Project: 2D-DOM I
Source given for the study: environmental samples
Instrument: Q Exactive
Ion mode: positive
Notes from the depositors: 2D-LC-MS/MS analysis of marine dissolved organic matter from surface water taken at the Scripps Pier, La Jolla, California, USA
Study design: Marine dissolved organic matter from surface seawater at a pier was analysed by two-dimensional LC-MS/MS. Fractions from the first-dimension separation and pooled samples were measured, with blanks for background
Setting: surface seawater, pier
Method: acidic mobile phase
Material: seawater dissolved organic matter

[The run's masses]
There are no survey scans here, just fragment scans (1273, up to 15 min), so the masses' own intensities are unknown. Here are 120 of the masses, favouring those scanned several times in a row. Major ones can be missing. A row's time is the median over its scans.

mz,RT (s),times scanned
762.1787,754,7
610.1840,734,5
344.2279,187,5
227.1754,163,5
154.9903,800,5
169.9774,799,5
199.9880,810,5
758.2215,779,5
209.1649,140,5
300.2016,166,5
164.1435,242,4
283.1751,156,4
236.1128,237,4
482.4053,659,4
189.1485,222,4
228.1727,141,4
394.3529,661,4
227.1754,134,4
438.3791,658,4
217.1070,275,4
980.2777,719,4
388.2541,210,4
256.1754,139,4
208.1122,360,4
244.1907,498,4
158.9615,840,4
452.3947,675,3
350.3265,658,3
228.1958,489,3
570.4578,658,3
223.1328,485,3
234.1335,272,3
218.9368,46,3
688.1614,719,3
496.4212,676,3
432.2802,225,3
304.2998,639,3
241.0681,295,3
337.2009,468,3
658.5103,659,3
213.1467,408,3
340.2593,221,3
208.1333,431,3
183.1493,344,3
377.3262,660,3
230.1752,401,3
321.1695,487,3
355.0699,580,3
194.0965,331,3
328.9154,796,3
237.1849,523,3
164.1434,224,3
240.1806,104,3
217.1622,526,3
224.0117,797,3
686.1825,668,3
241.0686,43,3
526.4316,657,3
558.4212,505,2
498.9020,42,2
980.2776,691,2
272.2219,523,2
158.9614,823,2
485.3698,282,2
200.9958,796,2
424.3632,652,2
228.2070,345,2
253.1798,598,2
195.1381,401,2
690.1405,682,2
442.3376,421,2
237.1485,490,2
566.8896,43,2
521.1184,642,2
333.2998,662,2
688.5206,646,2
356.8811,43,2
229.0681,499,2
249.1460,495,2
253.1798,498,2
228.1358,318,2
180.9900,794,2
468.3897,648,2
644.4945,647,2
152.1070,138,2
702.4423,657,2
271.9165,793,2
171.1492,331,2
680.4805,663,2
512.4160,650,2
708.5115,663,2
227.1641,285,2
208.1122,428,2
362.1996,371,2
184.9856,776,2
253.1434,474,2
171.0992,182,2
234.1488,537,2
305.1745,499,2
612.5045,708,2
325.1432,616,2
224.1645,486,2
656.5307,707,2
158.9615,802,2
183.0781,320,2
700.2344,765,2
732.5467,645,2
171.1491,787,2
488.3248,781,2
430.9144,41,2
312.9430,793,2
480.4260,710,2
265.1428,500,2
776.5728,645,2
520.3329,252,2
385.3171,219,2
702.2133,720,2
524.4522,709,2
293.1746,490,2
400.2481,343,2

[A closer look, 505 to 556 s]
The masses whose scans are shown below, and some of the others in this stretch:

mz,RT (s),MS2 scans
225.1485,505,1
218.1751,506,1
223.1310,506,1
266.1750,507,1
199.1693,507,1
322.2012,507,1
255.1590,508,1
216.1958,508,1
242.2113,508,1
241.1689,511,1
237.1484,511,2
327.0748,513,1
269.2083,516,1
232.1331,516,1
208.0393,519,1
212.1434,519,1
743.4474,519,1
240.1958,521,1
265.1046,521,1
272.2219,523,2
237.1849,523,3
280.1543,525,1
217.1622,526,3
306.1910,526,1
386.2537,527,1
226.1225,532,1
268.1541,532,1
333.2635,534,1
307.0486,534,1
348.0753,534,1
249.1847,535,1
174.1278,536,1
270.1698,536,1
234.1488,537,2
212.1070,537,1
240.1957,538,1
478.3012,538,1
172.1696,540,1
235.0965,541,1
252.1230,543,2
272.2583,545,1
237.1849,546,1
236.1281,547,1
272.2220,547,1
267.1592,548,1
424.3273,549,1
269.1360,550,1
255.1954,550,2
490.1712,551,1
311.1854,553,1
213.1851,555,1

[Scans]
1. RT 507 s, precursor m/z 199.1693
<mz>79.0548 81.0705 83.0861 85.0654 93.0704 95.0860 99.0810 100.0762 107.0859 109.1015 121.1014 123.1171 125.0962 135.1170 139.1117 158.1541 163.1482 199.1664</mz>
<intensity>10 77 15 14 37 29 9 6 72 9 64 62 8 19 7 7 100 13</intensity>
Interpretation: Composition C12H23O2+; not identified further. Confidence 1.00.
Peak formulas, by exact mass:
163.1482: C12H19+ (loss of 2 H2O)
139.1117: C9H15O+ (loss of C3H8O)
135.1170: C10H15+
125.0962: C8H13O+ (loss of C4H10O)
123.1171: C9H15+ (loss of C3H8O2)
121.1014: C9H13+
109.1015: C8H13+ (loss of C4H10O2)
107.0859: C8H11+
99.0810: C6H11O+
95.0860: C7H11+
93.0704: C7H9+
85.0654: C5H9O+
83.0861: C6H11+
81.0705: C6H9+
79.0548: C6H7+

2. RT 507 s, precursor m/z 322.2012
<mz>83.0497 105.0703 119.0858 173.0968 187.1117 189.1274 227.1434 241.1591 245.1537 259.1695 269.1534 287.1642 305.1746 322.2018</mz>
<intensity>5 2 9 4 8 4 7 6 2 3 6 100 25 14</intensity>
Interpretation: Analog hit: Psilostachyin B | C=C1C(=O)OC2C1CCC(C)=C1CCC(=O)OC12C | [M+NH4]+ | delta +42.0470 | +C3H6. That gives C18H24O4 ([M+NH4]+). The link is tentative.
Peak formulas, by exact mass:
322.2018: precursor
305.1746: C18H25O4+ (loss of NH3)
287.1642: C18H23O3+ (loss of H2O + NH3)
269.1534: C18H21O2+ (loss of 2 H2O + NH3)
259.1695: C17H23O2+ (loss of CH5NO2)
245.1537: C16H21O2+ (loss of C2H7NO2)
241.1591: C17H21O+
227.1434: C16H19O+
189.1274: C13H17O+
187.1117: C13H15O+
119.0858: C9H11+
105.0703: C8H9+

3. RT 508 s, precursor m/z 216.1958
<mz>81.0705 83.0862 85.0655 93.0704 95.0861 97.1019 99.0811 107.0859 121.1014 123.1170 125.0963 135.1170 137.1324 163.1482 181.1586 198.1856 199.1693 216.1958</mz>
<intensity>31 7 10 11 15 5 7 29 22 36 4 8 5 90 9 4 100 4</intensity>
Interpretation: Composition C12H26NO2+; not identified further. Confidence 1.00.
Peak formulas, by exact mass:
216.1958: precursor
199.1693: C12H23O2+ (loss of NH3)
198.1856: C12H24NO+ (loss of H2O)
181.1586: C12H21O+ (loss of H2O + NH3)
163.1482: C12H19+ (loss of 2 H2O + NH3)
137.1324: C10H17+
135.1170: C10H15+
123.1170: C9H15+
121.1014: C9H13+
107.0859: C8H11+
99.0811: C6H11O+
97.1019: C7H13+
95.0861: C7H11+
93.0704: C7H9+
85.0655: C5H9O+
83.0862: C6H11+
81.0705: C6H9+

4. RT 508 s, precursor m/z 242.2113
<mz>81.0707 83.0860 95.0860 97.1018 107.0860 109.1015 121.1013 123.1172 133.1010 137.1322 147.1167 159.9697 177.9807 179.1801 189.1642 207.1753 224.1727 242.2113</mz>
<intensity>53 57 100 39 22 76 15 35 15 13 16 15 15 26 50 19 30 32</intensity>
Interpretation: Composition C14H28NO2+; not identified further. Confidence 1.00.
Peak formulas, by exact mass:
242.2113: precursor
207.1753: C14H23O+ (loss of H2O + NH3)
189.1642: C14H21+ (loss of 2 H2O + NH3)
179.1801: C13H23+ (loss of CH5NO2)
147.1167: C11H15+
137.1322: C10H17+
133.1010: C10H13+
123.1172: C9H15+
121.1013: C9H13+
109.1015: C8H13+
107.0860: C8H11+
97.1018: C7H13+
95.0860: C7H11+
83.0860: C6H11+
81.0707: C6H9+

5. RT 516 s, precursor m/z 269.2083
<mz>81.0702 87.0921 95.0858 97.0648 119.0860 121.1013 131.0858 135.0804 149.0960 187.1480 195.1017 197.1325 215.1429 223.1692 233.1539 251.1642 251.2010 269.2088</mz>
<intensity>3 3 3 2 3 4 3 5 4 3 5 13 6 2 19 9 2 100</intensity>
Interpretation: No confident match or formula.

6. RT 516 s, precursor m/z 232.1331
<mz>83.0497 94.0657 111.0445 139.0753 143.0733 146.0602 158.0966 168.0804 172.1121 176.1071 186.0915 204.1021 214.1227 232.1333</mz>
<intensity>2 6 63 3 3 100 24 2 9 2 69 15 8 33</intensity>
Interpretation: Ion C14H18NO2+, likely [M+H]+ of C14H17NO2; structure open. Confidence 0.72.
Peak formulas, by exact mass:
232.1333: precursor
214.1227: C14H16NO+ (loss of H2O)
204.1021: C12H14NO2+ (loss of C2H4)
186.0915: C12H12NO+ (loss of C2H6O)
172.1121: C12H14N+ (loss of C2H4O2)
158.0966: C11H12N+ (loss of C3H6O2)
146.0602: C9H8NO+ (loss of C5H10O)
111.0445: C6H7O2+
94.0657: C6H8N+

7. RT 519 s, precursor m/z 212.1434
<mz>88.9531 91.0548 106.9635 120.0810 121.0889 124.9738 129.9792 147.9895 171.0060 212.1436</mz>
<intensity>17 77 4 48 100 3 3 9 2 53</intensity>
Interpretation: Ion C15H18N+, likely [M+H]+ of C15H17N; structure open. Confidence 0.99.
Candidates, with the chance of each:
8% N-benzyl-N-ethylaniline, CCN(Cc1ccccc1)c1ccccc1 as [M+H]+
4% benzyl-dimethyl-phenylazanium, C[N+](C)(Cc1ccccc1)c1ccccc1 as [M]+
88% something else
Peak formulas, by exact mass:
212.1436: precursor
121.0889: C8H11N+•
120.0810: C8H10N+ (loss of C7H8)
91.0548: C7H7+

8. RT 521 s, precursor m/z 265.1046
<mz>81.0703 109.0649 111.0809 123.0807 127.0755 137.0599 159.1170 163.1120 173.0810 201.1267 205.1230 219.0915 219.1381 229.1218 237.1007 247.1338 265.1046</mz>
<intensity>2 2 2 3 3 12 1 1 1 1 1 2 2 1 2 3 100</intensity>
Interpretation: Best ion formula, uncertain: C12H18NaO5+. A better scan would help confirm this. Confidence 0.74.
Peak formulas, by exact mass:
265.1046: precursor
173.0810: C8H13O4+ (loss of C4H5NaO)
163.1120: C11H15O+
137.0599: C8H9O2+
127.0755: C7H11O2+
123.0807: C8H11O+
111.0809: C7H11O+
109.0649: C7H9O+
81.0703: C6H9+

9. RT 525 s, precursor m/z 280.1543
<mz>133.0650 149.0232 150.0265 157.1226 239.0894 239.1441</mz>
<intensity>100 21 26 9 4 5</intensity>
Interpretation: Composition C15H22NO4+; not identified further. Confidence 1.00.
Peak formulas, by exact mass:
157.1226: C9H17O2+
149.0232: C8H5O3+
133.0650: C9H9O+

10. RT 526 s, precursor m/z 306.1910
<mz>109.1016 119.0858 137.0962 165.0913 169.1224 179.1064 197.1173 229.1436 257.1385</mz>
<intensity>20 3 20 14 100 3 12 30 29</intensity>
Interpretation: Composition C14H28NO6+; not identified further. Confidence 1.00. Likely class: Fatty Acyls.
Peak formulas, by exact mass:
257.1385: C13H21O5+
229.1436: C12H21O4+ (loss of C2H7NO2)
197.1173: C11H17O3+
169.1224: C10H17O2+
165.0913: C10H13O2+
137.0962: C9H13O+
109.1016: C8H13+

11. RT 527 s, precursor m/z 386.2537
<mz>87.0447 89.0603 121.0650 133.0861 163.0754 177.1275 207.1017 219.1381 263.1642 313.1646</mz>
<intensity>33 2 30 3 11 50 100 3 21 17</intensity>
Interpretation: Composition C20H36NO6+; not identified further. Confidence 1.00. Likely class: Benzene and substituted derivatives.
Peak formulas, by exact mass:
313.1646: C16H25O6+ (loss of C4H11N)
207.1017: C12H15O3+
177.1275: C12H17O+
163.0754: C10H11O2+
121.0650: C8H9O+
87.0447: C4H7O2+

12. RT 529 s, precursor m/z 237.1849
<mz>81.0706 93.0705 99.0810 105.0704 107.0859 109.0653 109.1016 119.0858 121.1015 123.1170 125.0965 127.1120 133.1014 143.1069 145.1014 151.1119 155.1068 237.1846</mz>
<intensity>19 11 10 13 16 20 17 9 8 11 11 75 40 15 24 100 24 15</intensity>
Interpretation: Composition C15H25O2+; not identified further. Confidence 1.00.
Peak formulas, by exact mass:
237.1846: precursor
155.1068: C9H15O2+ (loss of C6H10)
151.1119: C10H15O+ (loss of C5H10O)
143.1069: C8H15O2+ (loss of C7H10)
133.1014: C10H13+
127.1120: C8H15O+
125.0965: C8H13O+
123.1170: C9H15+
121.1015: C9H13+
119.0858: C9H11+
109.1016: C8H13+
109.0653: C7H9O+
107.0859: C8H11+
105.0704: C8H9+
99.0810: C6H11O+
93.0705: C7H9+
81.0706: C6H9+

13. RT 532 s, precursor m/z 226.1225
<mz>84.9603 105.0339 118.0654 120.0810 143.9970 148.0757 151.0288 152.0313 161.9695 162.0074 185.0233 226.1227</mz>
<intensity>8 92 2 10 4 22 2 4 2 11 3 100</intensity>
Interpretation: Ion C15H16NO+, likely [M+H]+ of C15H15NO; structure open. Confidence 0.99. Likely class: Benzene and substituted derivatives.
Peak formulas, by exact mass:
226.1227: precursor
148.0757: C9H10NO+ (loss of C6H6)
120.0810: C8H10N+
105.0339: C7H5O+

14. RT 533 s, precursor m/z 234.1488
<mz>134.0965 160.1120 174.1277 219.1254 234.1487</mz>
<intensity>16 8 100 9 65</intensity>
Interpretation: Composition C14H20NO2+; not identified further. Confidence 1.00.
Peak formulas, by exact mass:
234.1487: precursor
174.1277: C12H16N+ (loss of C2H4O2)
160.1120: C11H14N+ (loss of C3H6O2)
134.0965: C9H12N+

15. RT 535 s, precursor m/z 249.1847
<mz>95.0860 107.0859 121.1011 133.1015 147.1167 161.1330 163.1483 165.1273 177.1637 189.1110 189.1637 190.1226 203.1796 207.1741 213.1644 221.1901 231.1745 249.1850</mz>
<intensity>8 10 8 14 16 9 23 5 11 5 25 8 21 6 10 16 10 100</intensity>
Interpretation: Composition C16H25O2+; not identified further. Confidence 1.00.
Peak formulas, by exact mass:
249.1850: precursor
231.1745: C16H23O+ (loss of H2O)
221.1901: C15H25O+ (loss of CO)
213.1644: C16H21+ (loss of 2 H2O)
207.1741: C14H23O+ (loss of C2H2O)
203.1796: C15H23+ (loss of CH2O2)
189.1637: C14H21+ (loss of C2H4O2)
177.1637: C13H21+ (loss of C3H4O2)
165.1273: C11H17O+ (loss of C5H8O)
163.1483: C12H19+ (loss of C4H6O2)
161.1330: C12H17+ (loss of C4H8O2)
147.1167: C11H15+
133.1015: C10H13+
121.1011: C9H13+
107.0859: C8H11+
95.0860: C7H11+

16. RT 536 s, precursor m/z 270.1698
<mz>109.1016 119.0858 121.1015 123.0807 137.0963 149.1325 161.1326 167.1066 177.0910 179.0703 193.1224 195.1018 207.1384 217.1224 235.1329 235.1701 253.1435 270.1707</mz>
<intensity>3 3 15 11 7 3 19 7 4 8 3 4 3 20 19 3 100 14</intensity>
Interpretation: Ion C14H24NO4+, likely [M+NH4]+ of C14H20O4; structure open. Confidence 0.98.
Candidates for C14H20O4 [M+NH4]+, with the chance of each:
13% CC1CCC2CC(=O)OC3OC4(C)CCC1C23O4
3% Talaperoxide d, CC1(C)CCC(=O)C2(C)OOC3CC12CCC3=O
84% something else
Peak formulas, by exact mass:
270.1707: precursor
253.1435: C14H21O4+ (loss of NH3)
235.1329: C14H19O3+ (loss of H2O + NH3)
217.1224: C14H17O2+ (loss of 2 H2O + NH3)
167.1066: C10H15O2+
161.1326: C12H17+
137.0963: C9H13O+
123.0807: C8H11O+
121.1015: C9H13+

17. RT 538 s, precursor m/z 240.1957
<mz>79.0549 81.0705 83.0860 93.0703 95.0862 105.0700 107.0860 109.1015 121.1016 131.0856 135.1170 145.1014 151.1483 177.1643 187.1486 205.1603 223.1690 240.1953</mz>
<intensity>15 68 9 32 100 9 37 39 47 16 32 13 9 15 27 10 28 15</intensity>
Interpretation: Composition C14H26NO2+; not identified further. Confidence 0.99.
Peak formulas, by exact mass:
240.1953: precursor
223.1690: C14H23O2+ (loss of NH3)
187.1486: C14H19+ (loss of 2 H2O + NH3)
177.1643: C13H21+ (loss of CH5NO2)
151.1483: C11H19+ (loss of C3H7NO2)
145.1014: C11H13+
135.1170: C10H15+
131.0856: C10H11+
121.1016: C9H13+
109.1015: C8H13+
107.0860: C8H11+
105.0700: C8H9+
95.0862: C7H11+
93.0703: C7H9+
83.0860: C6H11+
81.0705: C6H9+
79.0549: C6H7+

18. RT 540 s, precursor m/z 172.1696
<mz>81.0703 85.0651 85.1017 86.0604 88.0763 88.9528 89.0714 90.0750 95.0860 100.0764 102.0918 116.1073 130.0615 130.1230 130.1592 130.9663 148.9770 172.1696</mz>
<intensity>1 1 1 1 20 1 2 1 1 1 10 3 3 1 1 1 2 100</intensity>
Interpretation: Ion C10H22NO+, likely [M+H]+ of C10H21NO; structure open. Confidence 0.96.
Candidates for C10H21NO [M+H]+, with the chance of each:
12% Decanamide, CCCCCCCCCC(N)=O
7% N,N-Dimethyloctanamide, CCCCCCCC(=O)N(C)C
81% something else
Peak formulas, by exact mass:
172.1696: precursor
116.1073: C6H14NO+ (loss of C4H8)
102.0918: C5H12NO+ (loss of C5H10)
100.0764: C5H10NO+ (loss of C5H12)
88.0763: C4H10NO+ (loss of C6H12)
85.1017: C6H13+ (loss of C4H9NO)

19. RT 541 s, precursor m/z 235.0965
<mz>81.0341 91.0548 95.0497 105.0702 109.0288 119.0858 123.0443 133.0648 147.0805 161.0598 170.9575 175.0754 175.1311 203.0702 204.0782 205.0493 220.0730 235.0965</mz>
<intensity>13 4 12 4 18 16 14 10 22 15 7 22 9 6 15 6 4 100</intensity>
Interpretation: Composition C13H15O4+; not identified further. Confidence 1.00.
Peak formulas, by exact mass:
235.0965: precursor
220.0730: C12H12O4+•
205.0493: C11H9O4+ (loss of C2H6)
204.0782: C12H12O3+•
203.0702: C12H11O3+ (loss of CH4O)
175.0754: C11H11O2+ (loss of C2H4O2)
161.0598: C10H9O2+ (loss of C3H6O2)
147.0805: C10H11O+ (loss of C3H4O3)
133.0648: C9H9O+
123.0443: C7H7O2+
119.0858: C9H11+
109.0288: C6H5O2+
105.0702: C8H9+
95.0497: C6H7O+
91.0548: C7H7+
81.0341: C5H5O+

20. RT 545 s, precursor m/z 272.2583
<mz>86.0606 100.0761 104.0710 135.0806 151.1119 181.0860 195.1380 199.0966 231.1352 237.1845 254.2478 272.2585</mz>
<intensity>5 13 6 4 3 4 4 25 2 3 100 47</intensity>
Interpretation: Ion C16H34NO2+, likely [M+H]+ of C16H33NO2; structure open. Confidence 0.96.
Peak formulas, by exact mass:
272.2585: precursor
254.2478: C16H32NO+ (loss of H2O)
104.0710: C4H10NO2+
100.0761: C5H10NO+
86.0606: C4H8NO+

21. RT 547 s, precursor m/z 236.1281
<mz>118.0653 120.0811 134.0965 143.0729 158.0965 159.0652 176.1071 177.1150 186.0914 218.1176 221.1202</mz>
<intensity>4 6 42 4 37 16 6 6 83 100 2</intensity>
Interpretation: Ion C13H18NO3+, likely [M+H]+ of C13H17NO3; structure open. Confidence 0.97.
Peak formulas, by exact mass:
218.1176: C13H16NO2+ (loss of H2O)
186.0914: C12H12NO+
176.1071: C11H14NO+ (loss of C2H4O2)
158.0965: C11H12N+ (loss of C2H6O3)
134.0965: C9H12N+
120.0811: C8H10N+

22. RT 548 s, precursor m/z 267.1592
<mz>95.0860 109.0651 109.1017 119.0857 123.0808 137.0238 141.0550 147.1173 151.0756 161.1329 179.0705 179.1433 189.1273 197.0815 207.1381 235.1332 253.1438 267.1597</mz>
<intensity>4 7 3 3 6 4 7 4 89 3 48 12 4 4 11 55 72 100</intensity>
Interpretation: Ion C15H23O4+, likely [M+H]+ of C15H22O4; structure open. Confidence 0.98.
Peak formulas, by exact mass:
267.1597: precursor
253.1438: C14H21O4+ (loss of CH2)
235.1332: C14H19O3+ (loss of CH4O)
207.1381: C13H19O2+ (loss of C2H4O2)
197.0815: C10H13O4+ (loss of C5H10)
189.1273: C13H17O+ (loss of C2H6O3)
179.1433: C12H19O+ (loss of C3H4O3)
179.0705: C10H11O3+ (loss of C5H12O)
151.0756: C9H11O2+
147.1173: C11H15+
141.0550: C7H9O3+
123.0808: C8H11O+
109.0651: C7H9O+
95.0860: C7H11+

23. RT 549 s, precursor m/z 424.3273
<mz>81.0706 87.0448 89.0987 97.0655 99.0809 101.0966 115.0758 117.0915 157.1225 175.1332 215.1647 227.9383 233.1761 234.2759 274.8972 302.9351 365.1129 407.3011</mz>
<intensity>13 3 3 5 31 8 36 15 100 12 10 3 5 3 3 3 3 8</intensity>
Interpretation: Tentatively C=CCOCC(C)OCC(C)OCC(C)OCC(C)OCC(C)OCC(C)O (C21H42O7, [M+NH4]+). Confidence 0.63. Likely class: Organooxygen compounds.
Candidates for C21H42O7 [M+NH4]+, with the chance of each:
63% C=CCOCC(C)OCC(C)OCC(C)OCC(C)OCC(C)OCC(C)O
37% something else
Peak formulas, by exact mass:
407.3011: C21H43O7+ (loss of NH3)
233.1761: C12H25O4+
215.1647: C12H23O3+
175.1332: C9H19O3+
157.1225: C9H17O2+
117.0915: C6H13O2+
115.0758: C6H11O2+
101.0966: C6H13O+
99.0809: C6H11O+
97.0655: C6H9O+
81.0706: C6H9+

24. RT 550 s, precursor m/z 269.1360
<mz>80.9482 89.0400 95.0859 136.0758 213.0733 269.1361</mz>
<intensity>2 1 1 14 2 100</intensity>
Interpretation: Best ion formula, uncertain: C12H22NaO5+. Another ion of the same compound would help confirm this.

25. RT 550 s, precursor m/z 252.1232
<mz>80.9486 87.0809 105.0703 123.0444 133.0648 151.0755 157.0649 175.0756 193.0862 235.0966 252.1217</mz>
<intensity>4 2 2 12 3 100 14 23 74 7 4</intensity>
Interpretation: Composition C13H18NO4+; not identified further. Confidence 1.00. Likely class: Phenol esters.
Peak formulas, by exact mass:
252.1217: precursor
235.0966: C13H15O4+ (loss of NH3)
193.0862: C11H13O3+ (loss of C2H5NO)
175.0756: C11H11O2+ (loss of C2H7NO2)
157.0649: C11H9O+
151.0755: C9H11O2+
123.0444: C7H7O2+

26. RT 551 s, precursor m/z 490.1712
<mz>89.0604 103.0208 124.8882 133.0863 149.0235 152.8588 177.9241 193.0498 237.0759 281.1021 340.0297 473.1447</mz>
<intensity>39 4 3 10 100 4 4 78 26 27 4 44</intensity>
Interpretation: Ion C24H28NO10+, likely [M+NH4]+ of C24H24O10; structure open. Confidence 0.97. Likely class: Carboxylic acids and derivatives.
Peak formulas, by exact mass:
473.1447: C24H25O10+ (loss of NH3)
281.1021: C14H17O6+
237.0759: C12H13O5+
193.0498: C10H9O4+
149.0235: C8H5O3+
133.0863: C6H13O3+
89.0604: C4H9O2+

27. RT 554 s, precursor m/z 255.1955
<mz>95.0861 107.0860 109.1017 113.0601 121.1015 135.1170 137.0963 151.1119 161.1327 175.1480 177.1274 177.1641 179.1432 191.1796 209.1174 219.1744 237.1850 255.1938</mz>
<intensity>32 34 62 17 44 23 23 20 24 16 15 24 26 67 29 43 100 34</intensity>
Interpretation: Composition C15H27O3+; not identified further. Confidence 1.00.
Peak formulas, by exact mass:
255.1938: precursor
237.1850: C15H25O2+ (loss of H2O)
219.1744: C15H23O+ (loss of 2 H2O)
191.1796: C14H23+ (loss of CH2O2 + H2O)
179.1432: C12H19O+ (loss of C3H8O2)
177.1641: C13H21+ (loss of C2H6O3)
177.1274: C12H17O+
175.1480: C13H19+
161.1327: C12H17+
151.1119: C10H15O+
137.0963: C9H13O+
135.1170: C10H15+
121.1015: C9H13+
113.0601: C6H9O2+
109.1017: C8H13+
107.0860: C8H11+
95.0861: C7H11+

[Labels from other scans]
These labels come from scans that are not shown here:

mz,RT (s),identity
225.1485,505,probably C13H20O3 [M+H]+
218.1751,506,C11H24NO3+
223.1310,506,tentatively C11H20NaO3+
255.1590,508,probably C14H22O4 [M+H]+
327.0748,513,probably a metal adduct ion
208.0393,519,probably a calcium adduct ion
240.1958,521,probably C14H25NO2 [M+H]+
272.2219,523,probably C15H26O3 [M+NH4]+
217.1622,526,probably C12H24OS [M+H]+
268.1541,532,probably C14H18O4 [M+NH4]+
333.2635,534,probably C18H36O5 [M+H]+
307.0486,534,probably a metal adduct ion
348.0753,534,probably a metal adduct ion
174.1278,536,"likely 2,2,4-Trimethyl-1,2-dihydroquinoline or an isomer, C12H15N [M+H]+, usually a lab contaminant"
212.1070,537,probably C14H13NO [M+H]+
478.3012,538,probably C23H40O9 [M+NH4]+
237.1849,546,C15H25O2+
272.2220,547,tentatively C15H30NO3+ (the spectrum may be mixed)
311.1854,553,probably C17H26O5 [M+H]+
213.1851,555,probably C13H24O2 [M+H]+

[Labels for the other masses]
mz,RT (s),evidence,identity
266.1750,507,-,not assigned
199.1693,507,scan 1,C12H23O2+
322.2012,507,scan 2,probably C18H24O4 [M+NH4]+
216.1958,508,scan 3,C12H26NO2+
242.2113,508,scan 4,C14H28NO2+
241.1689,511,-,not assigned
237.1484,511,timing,probably [M+H-H2O]+ of the molecule that gives 255.1590 (C14H22O4)
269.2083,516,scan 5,not assigned
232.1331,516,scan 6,probably C14H17NO2 [M+H]+
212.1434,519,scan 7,probably C15H17N [M+H]+
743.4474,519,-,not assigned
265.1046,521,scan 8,tentatively C12H18NaO5+
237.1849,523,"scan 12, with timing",probably [M+H-H2O]+ of the molecule that gives 272.2219 (C15H26O3)
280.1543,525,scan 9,C15H22NO4+
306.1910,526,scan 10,C14H28NO6+
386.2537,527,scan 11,C20H36NO6+
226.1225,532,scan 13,probably C15H15NO [M+H]+
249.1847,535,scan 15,C16H25O2+
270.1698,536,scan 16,probably C14H20O4 [M+NH4]+
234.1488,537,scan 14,C14H20NO2+
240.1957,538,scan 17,C14H26NO2+
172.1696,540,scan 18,probably C10H21NO [M+H]+
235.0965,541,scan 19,C13H15O4+
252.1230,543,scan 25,C13H18NO4+
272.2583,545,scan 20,probably C16H33NO2 [M+H]+
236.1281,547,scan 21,probably C13H17NO3 [M+H]+
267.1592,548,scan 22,probably C15H22O4 [M+H]+
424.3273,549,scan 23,"tentatively C=CCOCC(C)OCC(C)OCC(C)OCC(C)OCC(C)OCC(C)O, C21H42O7 [M+NH4]+, usually a lab contaminant"
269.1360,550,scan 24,tentatively C12H22NaO5+
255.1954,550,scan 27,C15H27O3+
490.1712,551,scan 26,probably C24H24O10 [M+NH4]+

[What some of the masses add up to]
- At 508 s, 2 masses probably come from one molecule, C14H22O4: 255.1590 [M+H]+ and 237.1484 [M+H-H2O]+.
- At 523 s, 2 masses probably come from one molecule, C15H26O3: 272.2219 [M+NH4]+ and 237.1849 [M+H-H2O]+.